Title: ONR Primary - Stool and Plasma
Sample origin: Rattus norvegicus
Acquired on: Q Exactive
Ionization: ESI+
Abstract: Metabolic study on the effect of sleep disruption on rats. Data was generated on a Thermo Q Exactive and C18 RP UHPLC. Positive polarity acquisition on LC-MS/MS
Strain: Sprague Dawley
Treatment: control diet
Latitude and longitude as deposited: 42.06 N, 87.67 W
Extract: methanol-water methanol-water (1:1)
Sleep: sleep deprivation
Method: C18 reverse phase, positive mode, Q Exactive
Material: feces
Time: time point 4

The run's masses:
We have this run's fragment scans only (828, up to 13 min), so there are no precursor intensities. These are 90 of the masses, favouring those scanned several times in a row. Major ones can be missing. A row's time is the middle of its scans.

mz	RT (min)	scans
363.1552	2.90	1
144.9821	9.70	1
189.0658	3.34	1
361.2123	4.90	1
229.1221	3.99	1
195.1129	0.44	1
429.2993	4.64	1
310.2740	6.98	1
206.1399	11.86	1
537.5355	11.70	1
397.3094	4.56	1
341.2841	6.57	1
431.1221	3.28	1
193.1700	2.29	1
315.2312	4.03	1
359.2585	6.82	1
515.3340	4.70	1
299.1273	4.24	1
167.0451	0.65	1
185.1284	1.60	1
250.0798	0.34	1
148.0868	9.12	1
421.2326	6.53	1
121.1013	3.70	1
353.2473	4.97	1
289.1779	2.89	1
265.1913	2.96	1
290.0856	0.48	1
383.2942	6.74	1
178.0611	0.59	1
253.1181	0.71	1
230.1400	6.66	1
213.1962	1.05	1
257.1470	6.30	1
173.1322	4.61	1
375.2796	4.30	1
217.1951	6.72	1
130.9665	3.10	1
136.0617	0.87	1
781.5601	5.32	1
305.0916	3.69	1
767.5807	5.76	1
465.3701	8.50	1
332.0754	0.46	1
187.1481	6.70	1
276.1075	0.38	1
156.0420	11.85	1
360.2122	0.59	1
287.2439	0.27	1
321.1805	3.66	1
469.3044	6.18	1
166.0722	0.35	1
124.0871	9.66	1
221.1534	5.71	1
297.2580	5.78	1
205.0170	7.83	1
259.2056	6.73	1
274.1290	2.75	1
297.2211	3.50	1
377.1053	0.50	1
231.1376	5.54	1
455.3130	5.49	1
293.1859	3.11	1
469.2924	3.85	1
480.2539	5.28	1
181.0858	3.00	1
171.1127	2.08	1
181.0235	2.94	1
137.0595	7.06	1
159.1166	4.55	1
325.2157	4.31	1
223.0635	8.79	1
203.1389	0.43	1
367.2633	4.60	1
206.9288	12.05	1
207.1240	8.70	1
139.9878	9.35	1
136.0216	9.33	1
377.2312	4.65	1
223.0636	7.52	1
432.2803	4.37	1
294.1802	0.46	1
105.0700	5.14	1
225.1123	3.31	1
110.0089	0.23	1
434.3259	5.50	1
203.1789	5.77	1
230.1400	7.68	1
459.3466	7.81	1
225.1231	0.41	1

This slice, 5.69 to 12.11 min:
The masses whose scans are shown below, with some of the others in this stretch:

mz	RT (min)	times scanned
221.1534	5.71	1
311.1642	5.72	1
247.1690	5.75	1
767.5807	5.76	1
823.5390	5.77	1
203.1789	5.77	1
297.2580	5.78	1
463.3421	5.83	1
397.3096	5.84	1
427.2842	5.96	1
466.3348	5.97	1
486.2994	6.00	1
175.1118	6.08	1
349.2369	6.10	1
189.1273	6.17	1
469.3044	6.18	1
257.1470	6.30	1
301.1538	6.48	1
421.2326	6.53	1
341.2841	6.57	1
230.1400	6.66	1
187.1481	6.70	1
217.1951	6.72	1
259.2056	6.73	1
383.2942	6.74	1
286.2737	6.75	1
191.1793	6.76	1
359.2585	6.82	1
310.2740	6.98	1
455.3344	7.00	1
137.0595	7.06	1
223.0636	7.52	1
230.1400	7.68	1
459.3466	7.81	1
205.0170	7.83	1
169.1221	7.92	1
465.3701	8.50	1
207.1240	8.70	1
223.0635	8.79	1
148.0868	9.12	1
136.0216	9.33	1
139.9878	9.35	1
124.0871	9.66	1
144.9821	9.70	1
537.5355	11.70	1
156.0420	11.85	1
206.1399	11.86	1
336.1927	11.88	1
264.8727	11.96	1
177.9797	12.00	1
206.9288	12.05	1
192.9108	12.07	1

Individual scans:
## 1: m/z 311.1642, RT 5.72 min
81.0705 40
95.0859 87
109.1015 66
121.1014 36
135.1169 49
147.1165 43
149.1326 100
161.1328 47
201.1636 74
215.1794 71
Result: Ion formula probably C20H23O3+. This ion alone may not settle the call. Confidence 0.83.

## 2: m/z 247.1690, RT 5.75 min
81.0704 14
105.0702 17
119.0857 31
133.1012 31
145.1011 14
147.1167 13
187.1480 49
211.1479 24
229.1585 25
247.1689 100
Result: Peaks explained: 187.1480 C14H19+, 133.1012 C10H13+, 119.0857 C9H11+. Level 3: related to the [M+H-H2O]+ ion of 7-methylidene-10-oxo-4-propan-2-ylundec-5-enoic acid, C=C(C=CC(CCC(=O)O)C(C)C)CCC(C)=O, with +C (+12.0000 Da). That gives C16H23O2+. The scaffold is a hypothesis.

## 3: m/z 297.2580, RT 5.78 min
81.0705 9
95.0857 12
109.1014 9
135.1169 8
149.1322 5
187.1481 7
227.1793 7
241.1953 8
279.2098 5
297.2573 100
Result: Assigned ions: 109.1014 C8H13+, 95.0857 C7H11+, 81.0705 C6H9+. The ion is C22H33+. Confidence 0.94.

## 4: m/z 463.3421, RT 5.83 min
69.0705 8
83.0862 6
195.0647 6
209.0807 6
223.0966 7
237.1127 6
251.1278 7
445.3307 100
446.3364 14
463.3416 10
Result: Assigned ions: 445.3307 C28H45O4+, 251.1278 C14H19O4+, 223.0966 C12H15O4+, 69.0705 C5H9+. Ion formula probably C28H47O5+. Confidence 0.66.

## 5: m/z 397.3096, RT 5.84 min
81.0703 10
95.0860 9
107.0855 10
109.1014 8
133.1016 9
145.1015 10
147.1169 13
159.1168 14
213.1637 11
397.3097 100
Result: Assigned ions: 213.1637 C16H21+, 159.1168 C12H15+, 147.1169 C11H15+. Likely formula C27H44O4 ([M+H-2H2O]+, ion C27H41O2+). Confidence 0.73. Class: Steroids and steroid derivatives.

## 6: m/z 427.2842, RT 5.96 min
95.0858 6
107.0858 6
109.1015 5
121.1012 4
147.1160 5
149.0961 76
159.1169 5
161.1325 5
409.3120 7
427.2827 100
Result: Assigned ions: 149.0961 C10H13O+, 107.0858 C8H11+, 95.0858 C7H11+. Ion formula probably C27H39O4+. Confidence 0.73.

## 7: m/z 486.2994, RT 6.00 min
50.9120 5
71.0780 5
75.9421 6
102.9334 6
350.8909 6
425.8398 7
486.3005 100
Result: Ion formula probably C27H45NNaO3S+. This ion alone may not settle the call.

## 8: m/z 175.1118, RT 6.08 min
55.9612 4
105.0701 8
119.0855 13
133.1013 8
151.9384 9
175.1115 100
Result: Losses from the precursor: C2H2O to 133.1013. Likely formula C12H14O ([M+H]+, ion C12H15O+). Confidence 0.71.
Candidates for C12H14O [M+H]+, with the chance of each:
- 0.12 1-(5-ethylidene-1-bicyclo[2.2.1]hept-2-enyl)prop-2-en-1-one, C=CC(=O)C12C=CC(C1)C(=CC)C2
- 0.09 5-(3-methylidenecyclohexa-1,5-dien-1-yl)pent-3-en-2-one, C=C1C=C(CC=CC(C)=O)C=CC1
- 0.04 2-hexa-1,3,5-trienylcyclohex-2-en-1-one, C=CC=CC=CC1=CCCCC1=O
- 0.03 7,8-dimethyl-3,4-dihydro-1H-naphthalen-2-one, Cc1ccc2c(c1C)CC(=O)CC2
- 0.72 something else

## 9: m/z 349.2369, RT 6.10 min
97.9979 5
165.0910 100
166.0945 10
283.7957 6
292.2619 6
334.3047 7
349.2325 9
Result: Ion formula probably C21H33O4+. Confidence 0.86.
Candidates for C21H32O4 [M+H]+, with the chance of each:
- 0.43 7'-Carboxy-alpha-chromanol, Cc1c(C)c2c(c(C)c1O)CCC(C)(CCCC(C)CCC(=O)O)O2
- 0.57 something else

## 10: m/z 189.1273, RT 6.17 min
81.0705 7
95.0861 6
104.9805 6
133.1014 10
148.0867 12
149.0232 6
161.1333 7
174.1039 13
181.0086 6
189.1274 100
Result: Losses from the precursor: CO to 161.1333. Assigned product ions: 161.1333 C12H17+, 133.1014 C10H13+, 95.0861 C7H11+, 81.0705 C6H9+. Ion formula probably C13H17O+. Confidence 0.86.
Candidates for C13H16O [M+H]+, with the chance of each:
- 0.22 2,5-dimethyltetracyclo[6.3.0.01,3.02,6]undec-9-en-4-one, CC1C(=O)C2C3(C)C1CC1C=CCC123
- 0.10 C=C1C(=O)C=C2CCC3CCCCC123
- 0.08 8a-prop-2-enyl-2,3,4,6-tetrahydronaphthalen-1-one, C=CCC12C=CCC=C1CCCC2=O
- 0.60 something else

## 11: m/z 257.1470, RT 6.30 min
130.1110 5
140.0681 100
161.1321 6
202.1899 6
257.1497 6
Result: Ion formula probably C10H22N2NaO4+. Confidence 0.59. Class: Carboxylic acids and derivatives.

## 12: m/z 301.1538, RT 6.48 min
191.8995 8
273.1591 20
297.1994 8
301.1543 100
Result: Losses from the precursor: CO to 273.1591. The ion is C17H21N2O3+. A better scan would help confirm this. Confidence 0.92.

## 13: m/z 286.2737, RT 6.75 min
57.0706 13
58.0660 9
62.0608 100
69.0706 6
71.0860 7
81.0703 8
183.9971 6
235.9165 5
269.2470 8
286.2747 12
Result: Peaks explained: 62.0608 C2H8NO+, 58.0660 C3H8N+, 57.0706 C4H9+. [M+H]+ of C17H35NO2; a weak lead is Pentadecanoyl Ethanolamide, CCCCCCCCCCCCCCC(=O)NCCO or something close to it. Confidence 0.55. Class: Organonitrogen compounds.

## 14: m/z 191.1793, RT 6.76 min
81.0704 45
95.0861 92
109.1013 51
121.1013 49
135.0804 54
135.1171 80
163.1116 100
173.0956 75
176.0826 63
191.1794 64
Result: Losses from the precursor: C4H8 to 135.1171. The ion is C14H23+.

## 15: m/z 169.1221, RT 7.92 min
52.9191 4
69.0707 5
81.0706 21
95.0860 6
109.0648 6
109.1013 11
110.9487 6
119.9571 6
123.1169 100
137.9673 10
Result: Losses from the precursor: CH2O2 to 123.1169, C2H4O2 to 109.1013. Fragments: 123.1169 C9H15+, 81.0706 C6H9+. Likely formula C10H16O2 ([M+H]+, ion C10H17O2+). Confidence 0.73.
Candidates for C10H16O2 [M+H]+, with the chance of each:
- 0.09 Chrysanthemic acid, CC(C)=CC1C(C(=O)O)C1(C)C
- 0.07 CC1COC(=O)C2C(C)CCC12
- 0.84 something else

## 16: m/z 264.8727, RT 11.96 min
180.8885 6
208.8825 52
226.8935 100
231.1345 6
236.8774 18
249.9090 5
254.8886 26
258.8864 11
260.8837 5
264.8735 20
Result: Likely inorganic or metal-containing ion. Confidence 0.80.

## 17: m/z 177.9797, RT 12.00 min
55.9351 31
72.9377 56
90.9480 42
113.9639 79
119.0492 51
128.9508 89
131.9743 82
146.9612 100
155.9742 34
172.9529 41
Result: Likely inorganic or metal-containing ion. Confidence 0.80.

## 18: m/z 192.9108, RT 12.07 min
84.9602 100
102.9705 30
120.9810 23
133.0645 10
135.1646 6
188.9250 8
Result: Likely inorganic or metal-containing ion. Confidence 0.65.

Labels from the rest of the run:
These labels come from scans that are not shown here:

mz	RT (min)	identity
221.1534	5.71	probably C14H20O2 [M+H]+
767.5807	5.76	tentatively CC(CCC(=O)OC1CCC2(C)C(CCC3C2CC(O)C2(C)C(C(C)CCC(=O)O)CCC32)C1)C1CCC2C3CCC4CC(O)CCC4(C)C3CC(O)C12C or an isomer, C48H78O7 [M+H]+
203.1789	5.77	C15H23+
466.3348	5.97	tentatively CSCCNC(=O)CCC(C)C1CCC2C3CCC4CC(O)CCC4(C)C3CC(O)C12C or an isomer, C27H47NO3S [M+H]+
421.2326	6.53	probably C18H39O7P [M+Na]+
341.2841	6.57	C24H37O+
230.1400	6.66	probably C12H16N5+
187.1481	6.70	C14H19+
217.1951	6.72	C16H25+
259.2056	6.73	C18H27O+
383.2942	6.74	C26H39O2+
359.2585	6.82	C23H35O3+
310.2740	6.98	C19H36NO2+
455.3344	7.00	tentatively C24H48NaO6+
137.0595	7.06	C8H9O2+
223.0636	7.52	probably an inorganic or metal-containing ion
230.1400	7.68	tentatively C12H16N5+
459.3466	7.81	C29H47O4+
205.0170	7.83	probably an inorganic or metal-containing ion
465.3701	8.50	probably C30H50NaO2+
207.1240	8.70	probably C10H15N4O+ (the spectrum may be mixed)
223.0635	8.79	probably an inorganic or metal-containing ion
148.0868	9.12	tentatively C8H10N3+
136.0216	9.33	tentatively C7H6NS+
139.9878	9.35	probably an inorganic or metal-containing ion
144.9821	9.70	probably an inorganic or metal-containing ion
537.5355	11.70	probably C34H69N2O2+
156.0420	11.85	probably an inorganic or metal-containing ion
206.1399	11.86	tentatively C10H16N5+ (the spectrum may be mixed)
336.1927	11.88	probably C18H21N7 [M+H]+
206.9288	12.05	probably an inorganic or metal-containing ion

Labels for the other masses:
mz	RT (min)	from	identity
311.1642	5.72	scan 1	tentatively C20H23O3+
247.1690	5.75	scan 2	C16H23O2+
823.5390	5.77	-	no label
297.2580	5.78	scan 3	C22H33+
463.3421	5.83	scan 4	tentatively C28H47O5+
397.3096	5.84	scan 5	probably C27H44O4 [M+H-2H2O]+
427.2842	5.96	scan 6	tentatively C27H39O4+
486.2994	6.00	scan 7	tentatively C27H45NNaO3S+
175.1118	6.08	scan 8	probably C12H14O [M+H]+
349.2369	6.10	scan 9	tentatively C21H33O4+
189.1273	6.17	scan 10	tentatively C13H17O+
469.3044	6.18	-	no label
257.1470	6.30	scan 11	tentatively C10H22N2NaO4+
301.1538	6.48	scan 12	probably C17H21N2O3+
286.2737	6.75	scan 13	tentatively Pentadecanoyl Ethanolamide or an isomer, C17H35NO2 [M+H]+
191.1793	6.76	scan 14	probably C14H23+
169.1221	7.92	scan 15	probably C10H16O2 [M+H]+
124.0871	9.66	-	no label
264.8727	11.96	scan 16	probably an inorganic or metal-containing ion
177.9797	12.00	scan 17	probably an inorganic or metal-containing ion
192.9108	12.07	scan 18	probably an inorganic or metal-containing ion